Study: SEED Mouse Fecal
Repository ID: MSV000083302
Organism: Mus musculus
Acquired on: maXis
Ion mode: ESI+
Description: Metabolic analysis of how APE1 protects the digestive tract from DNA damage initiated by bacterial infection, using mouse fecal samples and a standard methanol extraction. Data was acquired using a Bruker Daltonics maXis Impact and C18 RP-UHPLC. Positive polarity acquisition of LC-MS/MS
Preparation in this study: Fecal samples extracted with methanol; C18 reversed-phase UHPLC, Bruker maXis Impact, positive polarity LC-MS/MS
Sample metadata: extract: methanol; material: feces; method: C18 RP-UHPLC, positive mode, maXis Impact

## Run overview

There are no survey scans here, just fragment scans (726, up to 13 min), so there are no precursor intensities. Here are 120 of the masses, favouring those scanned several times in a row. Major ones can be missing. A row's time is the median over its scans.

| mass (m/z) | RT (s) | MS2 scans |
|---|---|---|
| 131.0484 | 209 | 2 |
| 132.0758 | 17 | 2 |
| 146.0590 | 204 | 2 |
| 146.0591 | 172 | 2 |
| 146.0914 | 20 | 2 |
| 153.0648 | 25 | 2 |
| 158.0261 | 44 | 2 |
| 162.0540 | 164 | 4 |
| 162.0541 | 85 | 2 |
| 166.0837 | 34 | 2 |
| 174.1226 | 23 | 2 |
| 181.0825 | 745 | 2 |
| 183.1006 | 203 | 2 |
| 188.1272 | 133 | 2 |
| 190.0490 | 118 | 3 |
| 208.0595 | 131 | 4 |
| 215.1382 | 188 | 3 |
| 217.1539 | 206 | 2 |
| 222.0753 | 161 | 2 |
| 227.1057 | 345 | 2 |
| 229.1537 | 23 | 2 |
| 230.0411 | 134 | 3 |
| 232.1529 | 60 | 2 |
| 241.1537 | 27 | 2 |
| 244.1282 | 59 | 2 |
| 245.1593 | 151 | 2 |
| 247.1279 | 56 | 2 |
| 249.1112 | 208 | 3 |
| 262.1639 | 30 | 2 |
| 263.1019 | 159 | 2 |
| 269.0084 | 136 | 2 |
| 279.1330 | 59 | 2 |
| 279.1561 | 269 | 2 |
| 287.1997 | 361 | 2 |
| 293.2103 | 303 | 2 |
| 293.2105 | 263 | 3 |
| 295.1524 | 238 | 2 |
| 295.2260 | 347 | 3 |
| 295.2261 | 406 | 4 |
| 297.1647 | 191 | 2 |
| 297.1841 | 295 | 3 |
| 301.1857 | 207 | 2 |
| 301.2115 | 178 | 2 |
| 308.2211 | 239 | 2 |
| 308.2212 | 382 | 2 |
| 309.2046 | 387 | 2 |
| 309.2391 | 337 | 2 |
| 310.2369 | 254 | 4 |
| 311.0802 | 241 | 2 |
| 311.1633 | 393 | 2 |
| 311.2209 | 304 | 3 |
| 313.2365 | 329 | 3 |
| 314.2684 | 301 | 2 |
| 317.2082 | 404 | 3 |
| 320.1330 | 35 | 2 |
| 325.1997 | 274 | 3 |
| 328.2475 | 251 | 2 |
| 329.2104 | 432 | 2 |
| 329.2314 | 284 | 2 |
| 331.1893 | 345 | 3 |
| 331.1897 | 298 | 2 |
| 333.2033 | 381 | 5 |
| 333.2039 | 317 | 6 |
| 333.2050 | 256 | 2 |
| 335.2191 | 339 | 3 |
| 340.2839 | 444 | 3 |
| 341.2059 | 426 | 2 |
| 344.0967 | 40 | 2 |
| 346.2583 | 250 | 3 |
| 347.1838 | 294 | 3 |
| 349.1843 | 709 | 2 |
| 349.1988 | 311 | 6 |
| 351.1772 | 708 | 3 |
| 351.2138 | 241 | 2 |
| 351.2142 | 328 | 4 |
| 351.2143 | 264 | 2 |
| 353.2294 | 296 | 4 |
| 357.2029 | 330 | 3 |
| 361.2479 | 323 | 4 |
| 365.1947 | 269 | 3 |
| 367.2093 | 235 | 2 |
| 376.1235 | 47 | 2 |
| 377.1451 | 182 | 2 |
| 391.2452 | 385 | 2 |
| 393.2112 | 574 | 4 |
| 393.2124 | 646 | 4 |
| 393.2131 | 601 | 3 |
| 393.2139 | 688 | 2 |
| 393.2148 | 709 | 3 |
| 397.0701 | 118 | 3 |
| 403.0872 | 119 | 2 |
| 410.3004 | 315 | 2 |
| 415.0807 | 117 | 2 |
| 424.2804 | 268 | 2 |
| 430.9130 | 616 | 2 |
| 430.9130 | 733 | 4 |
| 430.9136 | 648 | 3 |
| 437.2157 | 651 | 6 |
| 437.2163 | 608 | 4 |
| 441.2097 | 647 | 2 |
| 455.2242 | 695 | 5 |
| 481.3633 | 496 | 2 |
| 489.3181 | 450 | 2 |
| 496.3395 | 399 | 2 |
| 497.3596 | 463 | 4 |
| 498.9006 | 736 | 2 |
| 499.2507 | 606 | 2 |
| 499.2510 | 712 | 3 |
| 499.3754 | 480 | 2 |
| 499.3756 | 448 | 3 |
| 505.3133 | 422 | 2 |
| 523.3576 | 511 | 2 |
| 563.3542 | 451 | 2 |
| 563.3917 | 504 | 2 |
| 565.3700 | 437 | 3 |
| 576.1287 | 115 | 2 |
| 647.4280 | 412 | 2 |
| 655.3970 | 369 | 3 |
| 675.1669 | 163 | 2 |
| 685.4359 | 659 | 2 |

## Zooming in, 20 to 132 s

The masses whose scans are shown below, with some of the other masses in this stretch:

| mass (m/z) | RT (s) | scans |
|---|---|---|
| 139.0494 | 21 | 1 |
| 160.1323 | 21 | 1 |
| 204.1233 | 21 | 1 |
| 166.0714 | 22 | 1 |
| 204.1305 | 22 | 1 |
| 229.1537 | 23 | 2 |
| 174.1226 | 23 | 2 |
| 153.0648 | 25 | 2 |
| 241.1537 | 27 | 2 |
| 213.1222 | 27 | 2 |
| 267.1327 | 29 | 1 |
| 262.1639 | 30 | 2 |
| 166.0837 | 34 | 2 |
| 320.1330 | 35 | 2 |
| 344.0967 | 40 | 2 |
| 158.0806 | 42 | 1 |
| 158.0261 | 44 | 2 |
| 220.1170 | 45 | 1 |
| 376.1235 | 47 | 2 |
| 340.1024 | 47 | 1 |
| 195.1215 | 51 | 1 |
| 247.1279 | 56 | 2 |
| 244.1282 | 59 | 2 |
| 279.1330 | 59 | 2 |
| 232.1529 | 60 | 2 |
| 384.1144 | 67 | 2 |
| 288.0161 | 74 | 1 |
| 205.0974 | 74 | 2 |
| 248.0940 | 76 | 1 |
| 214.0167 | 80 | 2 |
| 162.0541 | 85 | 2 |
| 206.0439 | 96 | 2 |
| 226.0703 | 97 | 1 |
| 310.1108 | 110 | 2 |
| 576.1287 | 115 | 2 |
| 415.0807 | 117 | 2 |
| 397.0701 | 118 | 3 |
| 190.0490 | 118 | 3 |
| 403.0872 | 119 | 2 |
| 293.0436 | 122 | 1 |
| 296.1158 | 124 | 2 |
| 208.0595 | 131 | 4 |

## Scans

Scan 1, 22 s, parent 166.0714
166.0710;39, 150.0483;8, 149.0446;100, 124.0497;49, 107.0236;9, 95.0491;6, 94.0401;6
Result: Likely formula C6H7N5O ([M+H]+, ion C6H8N5O+).
Fragment ions:
- 166.0710 C6H8N5O+ precursor
- 149.0446 C6H5N4O+ (NH3 lost)
- 124.0497 C5H6N3O+ (CH2N2 lost)
- 107.0236 C5H3N2O+ (CH5N3 lost)
- 94.0401 C4H4N3+ (C2H4N2O lost)
Candidates for C6H7N5O [M+H]+, with the chance of each:
- 7-MeG, Cn1cnc2nc(N)nc(O)c21: 0.14
- 9-Methylguanine, Cn1cnc2c(O)nc(N)nc21: 0.05
- 1-Methylguanine, Cn1c(N)nc2nc[nH]c2c1=O: 0.04
- something else: 0.77

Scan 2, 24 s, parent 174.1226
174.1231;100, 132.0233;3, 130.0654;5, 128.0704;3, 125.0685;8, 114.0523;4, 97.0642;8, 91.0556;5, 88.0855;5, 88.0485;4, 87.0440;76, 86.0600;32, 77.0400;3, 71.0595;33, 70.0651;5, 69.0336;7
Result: Likely formula C7H15N3O2 ([M+H]+, ion C7H16N3O2+).
Fragment ions:
- 174.1231 C7H16N3O2+ precursor
- 128.0704 C6H10NO2+ (CH6N2 lost)
- 97.0642 C6H9O+ (CH7N3O lost)
- 88.0855 C3H10N3+ (C4H6O2 lost)
- 87.0440 C4H7O2+ (C3H9N3 lost)
- 86.0600 C4H8NO+ (C3H8N2O lost)
- 71.0595 C3H7N2+ (C4H9NO2 lost)
- 70.0651 C4H8N+ (C3H8N2O2 lost)
- 69.0336 C4H5O+ (C3H11N3O lost)

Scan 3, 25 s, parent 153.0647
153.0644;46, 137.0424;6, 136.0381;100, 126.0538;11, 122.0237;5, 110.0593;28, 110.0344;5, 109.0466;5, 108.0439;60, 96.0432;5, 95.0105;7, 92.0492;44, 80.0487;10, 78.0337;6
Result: The ion is C7H9N2O2+.
Fragment ions:
- 153.0644 C7H9N2O2+ precursor
- 136.0381 C7H6NO2+ (NH3 lost)
- 126.0538 C6H8NO2+ (HCN lost)
- 122.0237 C6H4NO2+ (CH5N lost)
- 110.0593 C6H8NO+ (HNCO lost)
- 108.0439 C6H6NO+ (CH3NO lost)
- 96.0432 C5H6NO+ (C2H3NO lost)
- 92.0492 C6H6N+ (CH3NO2 lost)
- 80.0487 C5H6N+ (C2H3NO2 lost)
- 78.0337 C5H4N+ (C2H5NO2 lost)

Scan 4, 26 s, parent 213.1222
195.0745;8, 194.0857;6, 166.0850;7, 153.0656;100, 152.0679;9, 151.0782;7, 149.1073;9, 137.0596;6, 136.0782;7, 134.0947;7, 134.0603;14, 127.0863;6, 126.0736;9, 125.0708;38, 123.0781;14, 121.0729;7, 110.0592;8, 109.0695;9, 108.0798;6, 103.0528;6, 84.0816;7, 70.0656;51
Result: Tentative composition C10H17N2O3+.
Fragment ions:
- 166.0850 C9H12NO2+ (CH5NO lost)
- 153.0656 C7H9N2O2+ (C3H8O lost)
- 149.1073 C9H13N2+ (CH2O2 + H2O lost)
- 137.0596 C8H9O2+ (C2H8N2O lost)
- 127.0863 C6H11N2O+ (C4H6O2 lost)
- 125.0708 C6H9N2O+ (C4H8O2 lost)
- 110.0592 C6H8NO+ (C4H9NO2 lost)
- 108.0798 C7H10N+ (C3H7NO3 lost)
- 103.0528 C8H7+
- 70.0656 C4H8N+ (C6H9NO3 lost)

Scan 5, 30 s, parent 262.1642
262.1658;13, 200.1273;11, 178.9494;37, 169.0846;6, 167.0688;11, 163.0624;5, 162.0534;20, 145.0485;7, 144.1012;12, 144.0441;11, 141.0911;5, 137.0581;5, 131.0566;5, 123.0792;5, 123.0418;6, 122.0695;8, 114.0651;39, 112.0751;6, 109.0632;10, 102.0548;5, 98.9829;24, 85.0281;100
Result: Fragments are those of a acylcarnitine. Mass fits CAR 5:0;O, C12H23NO5, as [M+H]+.
Fragment ions:
- 262.1658 C12H24NO5+ precursor
- 200.1273 C10H18NO3+ (C2H6O2 lost)
- 169.0846 C9H13O3+
- 167.0688 C9H11O3+
- 145.0485 C6H9O4+ (C6H15NO lost)
- 144.1012 C7H14NO2+ (C5H10O3 lost)
- 141.0911 C8H13O2+ (C4H11NO3 lost)
- 137.0581 C8H9O2+
- 123.0792 C8H11O+
- 112.0751 C6H10NO+ (C6H14O4 lost)
- 102.0548 C4H8NO2+ (C8H16O3 lost)
- 85.0281 C4H5O2+ (C8H19NO3 lost)

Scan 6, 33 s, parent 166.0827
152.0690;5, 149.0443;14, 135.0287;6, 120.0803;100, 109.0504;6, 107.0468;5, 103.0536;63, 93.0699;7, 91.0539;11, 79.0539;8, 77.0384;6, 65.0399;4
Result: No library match. No formula scored well. Fragments with one fitting formula: 93.0699 C7H9+, 91.0539 C7H7+.

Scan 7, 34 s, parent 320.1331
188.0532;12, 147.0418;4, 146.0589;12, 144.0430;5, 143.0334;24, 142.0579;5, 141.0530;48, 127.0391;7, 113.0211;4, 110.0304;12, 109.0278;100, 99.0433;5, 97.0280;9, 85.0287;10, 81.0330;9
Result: Tentative composition C13H22NO8+. The call may need more than this one scan.
Fragment ions:
- 146.0589 C9H8NO+
- 144.0430 C9H6NO+
- 143.0334 C6H7O4+ (C7H15NO4 lost)
- 141.0530 C7H9O3+ (C6H13NO5 lost)
- 127.0391 C6H7O3+ (C7H15NO5 lost)
- 109.0278 C6H5O2+
- 99.0433 C5H7O2+
- 97.0280 C5H5O2+
- 85.0287 C4H5O2+
- 81.0330 C5H5O+
Candidates for C13H21NO8 [M+H]+, with the chance of each:
- CC(=O)N1CCCC1C(=O)OC1OC(CO)C(O)C(O)C1O (in silico): 0.12
- something else: 0.88

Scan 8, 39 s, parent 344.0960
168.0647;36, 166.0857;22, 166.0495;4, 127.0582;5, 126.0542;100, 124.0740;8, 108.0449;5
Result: Likely formula C14H17NO9 ([M+H]+, ion C14H18NO9+).
Fragment ions:
- 168.0647 C8H10NO3+ (C6H8O6 lost)
- 166.0857 C9H12NO2+ (C5H6O7 lost)
- 166.0495 C8H8NO3+ (C6H10O6 lost)
- 126.0542 C6H8NO2+

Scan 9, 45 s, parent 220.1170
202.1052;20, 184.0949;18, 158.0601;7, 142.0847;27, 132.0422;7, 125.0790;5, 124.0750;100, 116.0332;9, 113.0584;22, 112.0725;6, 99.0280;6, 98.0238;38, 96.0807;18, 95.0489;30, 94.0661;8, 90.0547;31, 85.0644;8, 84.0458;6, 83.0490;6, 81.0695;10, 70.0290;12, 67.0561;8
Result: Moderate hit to pantothenic acid, CC(C)(CO)C(O)C(=O)NCCC(=O)O; C9H17NO5 as [M+H]+. The formula is firmer than the structure.
Fragment ions:
- 202.1052 C9H16NO4+ (H2O lost)
- 184.0949 C9H14NO3+ (2 H2O lost)
- 142.0847 C7H12NO2+ (C2H6O3 lost)
- 124.0750 C7H10NO+
- 116.0332 C4H6NO3+ (C5H12O2 lost)
- 113.0584 C6H9O2+ (C3H9NO3 lost)
- 98.0238 C4H4NO2+
- 96.0807 C6H10N+ (C3H8O5 lost)
- 95.0489 C6H7O+
- 90.0547 C3H8NO2+ (C6H10O3 lost)
- 85.0644 C5H9O+ (C4H9NO4 lost)
- 83.0490 C5H7O+ (C4H11NO4 lost)
- 81.0695 C6H9+ (C3H9NO5 lost)
- 70.0290 C3H4NO+ (C6H14O4 lost)

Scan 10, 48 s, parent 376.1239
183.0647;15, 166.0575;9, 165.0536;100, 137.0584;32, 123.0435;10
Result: Likely formula C15H18O10 ([M+NH4]+, ion C15H22NO10+). Class: Organooxygen compounds.
Fragment ions:
- 183.0647 C9H11O4+ (C6H11NO6 lost)
- 165.0536 C9H9O3+
- 137.0584 C8H9O2+
- 123.0435 C7H7O2+
Candidates for C15H18O10 [M+NH4]+, with the chance of each:
- O=C(O)CCc1cc(O)cc(OC2OC(C(=O)O)C(O)C(O)C2O)c1: 0.08
- O=C(CCc1cc(O)cc(O)c1)OC1OC(C(=O)O)C(O)C(O)C1O (in silico): 0.03
- something else: 0.89

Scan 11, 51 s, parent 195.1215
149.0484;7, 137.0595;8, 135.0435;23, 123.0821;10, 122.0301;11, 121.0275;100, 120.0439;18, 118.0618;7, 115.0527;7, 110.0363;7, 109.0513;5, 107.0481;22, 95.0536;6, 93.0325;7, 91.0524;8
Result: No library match. No formula scored well.

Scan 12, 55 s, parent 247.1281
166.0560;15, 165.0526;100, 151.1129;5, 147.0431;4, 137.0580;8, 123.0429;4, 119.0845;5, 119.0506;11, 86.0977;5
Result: Tentative composition C10H19N2O5+. This scan alone may not settle the call. Some main peaks are unassigned, so the spectrum may be mixed.

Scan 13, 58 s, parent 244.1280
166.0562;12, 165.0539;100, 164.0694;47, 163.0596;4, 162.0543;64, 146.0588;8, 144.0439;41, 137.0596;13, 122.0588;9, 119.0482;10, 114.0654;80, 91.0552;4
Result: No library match. No formula scored well. Fragments with one fitting formula: 137.0596 C8H9O2+, 114.0654 C4H8N3O+.

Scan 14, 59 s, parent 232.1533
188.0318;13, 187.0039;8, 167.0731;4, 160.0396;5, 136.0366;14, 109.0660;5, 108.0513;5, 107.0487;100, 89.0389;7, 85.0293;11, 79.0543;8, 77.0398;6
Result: Tentative composition C11H22NO4+. This scan alone may not settle the call.
Fragment ions:
- 107.0487 C7H7O+
- 89.0389 C7H5+
- 79.0543 C6H7+

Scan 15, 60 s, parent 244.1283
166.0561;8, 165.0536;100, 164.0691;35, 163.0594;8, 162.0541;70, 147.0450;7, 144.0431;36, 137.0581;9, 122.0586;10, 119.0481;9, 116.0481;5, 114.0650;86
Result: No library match. No formula scored well. Fragments with one fitting formula: 114.0650 C4H8N3O+.

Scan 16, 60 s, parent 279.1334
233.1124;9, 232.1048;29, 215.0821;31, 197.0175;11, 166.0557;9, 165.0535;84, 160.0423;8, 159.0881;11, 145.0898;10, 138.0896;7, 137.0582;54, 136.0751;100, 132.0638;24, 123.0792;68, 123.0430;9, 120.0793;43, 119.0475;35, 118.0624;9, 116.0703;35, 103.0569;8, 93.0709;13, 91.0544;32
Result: Likely formula C14H18N2O4 ([M+H]+, ion C14H19N2O4+).
Fragment ions:
- 165.0535 C9H9O3+ (C5H10N2O lost)
- 137.0582 C8H9O2+ (C6H10N2O2 lost)
- 136.0751 C8H10NO+ (C6H9NO3 lost)
- 123.0792 C8H11O+ (C6H8N2O3 lost)
- 123.0430 C7H7O2+ (C7H12N2O2 lost)
- 120.0793 C8H10N+ (C6H9NO4 lost)
- 119.0475 C8H7O+ (C6H12N2O3 lost)
- 116.0703 C5H10NO2+ (C9H9NO2 lost)
- 91.0544 C7H7+ (C7H12N2O4 lost)
Candidates for C14H18N2O4 [M+H]+, with the chance of each:
- NC(Cc1ccccc1)C(=O)N1CC(O)CC1C(=O)O: 0.08
- prolyltyrosine, O=C(O)C(Cc1ccc(O)cc1)NC(=O)C1CCCN1: 0.05
- something else: 0.87

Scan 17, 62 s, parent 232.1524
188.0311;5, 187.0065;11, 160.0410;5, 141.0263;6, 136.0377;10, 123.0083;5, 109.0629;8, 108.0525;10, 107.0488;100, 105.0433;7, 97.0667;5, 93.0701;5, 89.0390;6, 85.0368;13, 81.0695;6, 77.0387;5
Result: Tentative composition C11H22NO4+. This scan alone may not settle the call.
Fragment ions:
- 107.0488 C7H7O+
- 93.0701 C7H9+
- 89.0390 C7H5+
- 81.0695 C6H9+ (C5H13NO4 lost)
- 77.0387 C6H5+

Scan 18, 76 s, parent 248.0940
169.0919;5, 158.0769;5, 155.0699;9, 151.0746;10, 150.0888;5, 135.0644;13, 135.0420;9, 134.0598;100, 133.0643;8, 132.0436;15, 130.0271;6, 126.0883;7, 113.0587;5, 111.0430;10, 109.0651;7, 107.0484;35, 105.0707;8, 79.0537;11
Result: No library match. Tentative formulas, best first: C10H18NO4S+ 0.52. If right, neutral C10H17NO4S, [M+H]+. If C10H18NO4S+: assigned ions: 155.0699 C8H11O3+, 151.0746 C9H11O2+, 134.0598 C8H8NO+, 133.0643 C9H9O+, 132.0436 C8H6NO+, 113.0587 C6H9O2+, 111.0430 C6H7O2+, 109.0651 C7H9O+, 107.0484 C7H7O+, 79.0537 C6H7+.

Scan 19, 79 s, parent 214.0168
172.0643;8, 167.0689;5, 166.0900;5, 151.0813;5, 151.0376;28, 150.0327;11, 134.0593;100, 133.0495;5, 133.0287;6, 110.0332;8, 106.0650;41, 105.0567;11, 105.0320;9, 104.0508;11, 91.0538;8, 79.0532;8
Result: Likely formula C8H7NO4S ([M+H]+, ion C8H8NO4S+).
Fragment ions:
- 151.0376 C8H7O3+ (HNOS lost)
- 134.0593 C8H8NO+ (SO3 lost)
- 133.0287 C8H5O2+ (H3NO2S lost)
- 106.0650 C7H8N+ (CO4S lost)
- 105.0567 C7H7N+•
- 105.0320 C7H5O+ (CH3NO3S lost)
- 91.0538 C7H7+ (CHNO4S lost)
- 79.0532 C6H7+ (C2HNO4S lost)

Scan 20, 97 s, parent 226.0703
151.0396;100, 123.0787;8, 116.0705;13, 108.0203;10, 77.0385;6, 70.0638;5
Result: Tentative composition C10H12NO5+. The call may need more than this one scan.

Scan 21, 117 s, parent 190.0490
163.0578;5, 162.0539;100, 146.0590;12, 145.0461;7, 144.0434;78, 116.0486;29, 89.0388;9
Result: [M+H]+ of C10H7NO3; best candidate, uncertain: Kynurenic acid, O=C(O)c1cc(=O)c2ccccc2[nH]1.
Fragment ions:
- 162.0539 C9H8NO2+ (CO lost)
- 146.0590 C9H8NO+ (CO2 lost)
- 144.0434 C9H6NO+ (CH2O2 lost)
- 116.0486 C8H6N+ (C2H2O3 lost)
- 89.0388 C7H5+ (C3H3NO3 lost)
Candidates for C10H7NO3 [M+H]+, with the chance of each:
- Kynurenic acid, O=C(O)c1cc(=O)c2ccccc2[nH]1: 0.70
- 8-hydroxy-2-quinolinecarboxylic acid, O=C(O)c1ccc2cccc(O)c2n1: 0.05
- something else: 0.25

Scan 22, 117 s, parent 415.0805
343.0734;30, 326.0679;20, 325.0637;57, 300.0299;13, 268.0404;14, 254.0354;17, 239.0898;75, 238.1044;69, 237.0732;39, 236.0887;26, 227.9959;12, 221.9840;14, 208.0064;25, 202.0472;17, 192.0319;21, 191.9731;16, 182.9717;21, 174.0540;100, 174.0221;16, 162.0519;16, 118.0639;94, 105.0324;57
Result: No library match. No formula scored well. Fragments with one fitting formula: 118.0639 C8H8N+.

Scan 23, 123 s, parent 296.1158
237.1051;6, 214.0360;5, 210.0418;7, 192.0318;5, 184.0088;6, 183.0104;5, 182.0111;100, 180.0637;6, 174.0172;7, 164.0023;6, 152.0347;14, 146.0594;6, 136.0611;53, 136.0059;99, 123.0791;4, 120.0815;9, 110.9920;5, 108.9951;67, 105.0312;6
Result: Likely formula C11H21NO6S ([M+H]+, ion C11H22NO6S+). Class: Carboxylic acids and derivatives.
Fragment ions:
- 214.0360 C5H12NO6S+ (C6H10 lost)
- 210.0418 C6H12NO5S+ (C5H10O lost)
- 192.0318 C6H10NO4S+ (C5H12O2 lost)
- 183.0104 C8H7O3S+
- 182.0111 C4H8NO5S+ (C7H14O lost)
- 180.0637 C9H10NO3+
- 146.0594 C9H8NO+
- 136.0059 C3H6NO3S+ (C8H16O3 lost)
- 123.0791 C8H11O+
- 108.9951 C2H5O3S+ (C9H17NO3 lost)
Candidates for C11H21NO6S [M+H]+, with the chance of each:
- CCCCCC(=O)CC(NCCS(=O)(=O)O)C(=O)O (in silico): 0.19
- something else: 0.81

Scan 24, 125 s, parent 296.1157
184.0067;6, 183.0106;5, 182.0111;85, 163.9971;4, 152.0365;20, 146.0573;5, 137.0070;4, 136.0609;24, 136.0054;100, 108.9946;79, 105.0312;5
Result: Likely formula C11H21NO6S ([M+H]+, ion C11H22NO6S+).
Fragment ions:
- 183.0106 C8H7O3S+
- 182.0111 C4H8NO5S+ (C7H14O lost)
- 152.0365 C4H10NO3S+ (C7H12O3 lost)
- 136.0054 C3H6NO3S+ (C8H16O3 lost)
- 108.9946 C2H5O3S+ (C9H17NO3 lost)
Candidates for C11H21NO6S [M+H]+, with the chance of each:
- CCCCCC(=O)CC(NCCS(=O)(=O)O)C(=O)O (in silico): 0.19
- something else: 0.81

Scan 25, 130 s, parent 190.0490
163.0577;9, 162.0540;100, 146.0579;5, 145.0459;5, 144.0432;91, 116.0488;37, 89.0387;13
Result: [M+H]+ of C10H7NO3; best candidate, uncertain: Kynurenic acid, O=C(O)c1cc(=O)c2ccccc2[nH]1. Class: Quinolines and derivatives.
Fragment ions:
- 162.0540 C9H8NO2+ (CO lost)
- 144.0432 C9H6NO+ (CH2O2 lost)
- 116.0488 C8H6N+ (C2H2O3 lost)
- 89.0387 C7H5+ (C3H3NO3 lost)
Candidates for C10H7NO3 [M+H]+, with the chance of each:
- Kynurenic acid, O=C(O)c1cc(=O)c2ccccc2[nH]1: 0.70
- 8-hydroxy-2-quinolinecarboxylic acid, O=C(O)c1ccc2cccc(O)c2n1: 0.05
- something else: 0.25

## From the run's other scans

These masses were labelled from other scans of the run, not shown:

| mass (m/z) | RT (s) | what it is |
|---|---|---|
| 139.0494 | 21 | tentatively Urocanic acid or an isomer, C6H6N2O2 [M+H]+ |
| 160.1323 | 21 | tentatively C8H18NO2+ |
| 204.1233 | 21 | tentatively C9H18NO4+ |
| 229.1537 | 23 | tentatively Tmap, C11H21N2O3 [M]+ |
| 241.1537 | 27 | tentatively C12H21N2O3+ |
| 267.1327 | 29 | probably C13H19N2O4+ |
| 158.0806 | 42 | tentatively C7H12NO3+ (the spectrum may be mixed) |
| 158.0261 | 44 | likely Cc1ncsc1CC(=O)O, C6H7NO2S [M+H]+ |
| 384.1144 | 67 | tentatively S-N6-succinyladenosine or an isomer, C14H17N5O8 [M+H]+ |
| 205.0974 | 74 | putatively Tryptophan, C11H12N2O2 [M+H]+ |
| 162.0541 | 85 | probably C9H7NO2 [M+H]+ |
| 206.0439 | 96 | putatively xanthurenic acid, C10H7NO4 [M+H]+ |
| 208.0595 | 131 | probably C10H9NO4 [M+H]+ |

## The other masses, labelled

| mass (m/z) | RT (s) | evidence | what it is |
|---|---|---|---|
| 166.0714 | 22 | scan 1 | probably C6H7N5O [M+H]+ |
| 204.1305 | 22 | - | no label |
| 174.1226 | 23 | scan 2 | probably C7H15N3O2 [M+H]+ |
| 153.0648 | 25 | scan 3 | C7H9N2O2+ |
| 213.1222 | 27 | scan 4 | tentatively C10H17N2O3+ |
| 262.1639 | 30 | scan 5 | CAR 5:0;O, C12H23NO5 [M+H]+ |
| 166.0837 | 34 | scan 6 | no label |
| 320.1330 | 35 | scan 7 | tentatively C13H22NO8+ |
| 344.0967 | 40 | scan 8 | probably C14H17NO9 [M+H]+ |
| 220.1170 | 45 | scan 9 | tentatively pantothenic acid or an isomer, C9H17NO5 [M+H]+ |
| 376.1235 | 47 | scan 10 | probably C15H18O10 [M+NH4]+ |
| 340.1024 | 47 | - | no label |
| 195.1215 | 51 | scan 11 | no label |
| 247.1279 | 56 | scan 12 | tentatively C10H19N2O5+ (the spectrum may be mixed) |
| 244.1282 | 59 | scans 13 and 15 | no label |
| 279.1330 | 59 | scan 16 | probably C14H18N2O4 [M+H]+ |
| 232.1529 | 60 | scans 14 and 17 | tentatively C11H22NO4+ |
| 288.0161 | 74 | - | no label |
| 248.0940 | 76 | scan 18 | no label |
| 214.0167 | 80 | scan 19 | probably C8H7NO4S [M+H]+ |
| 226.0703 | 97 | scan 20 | tentatively C10H12NO5+ |
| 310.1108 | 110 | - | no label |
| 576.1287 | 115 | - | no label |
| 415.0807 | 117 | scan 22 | no label |
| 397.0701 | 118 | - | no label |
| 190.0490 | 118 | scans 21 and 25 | tentatively Kynurenic acid, C10H7NO3 [M+H]+ |
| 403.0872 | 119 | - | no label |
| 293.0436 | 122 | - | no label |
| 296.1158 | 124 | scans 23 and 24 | probably C11H21NO6S [M+H]+ |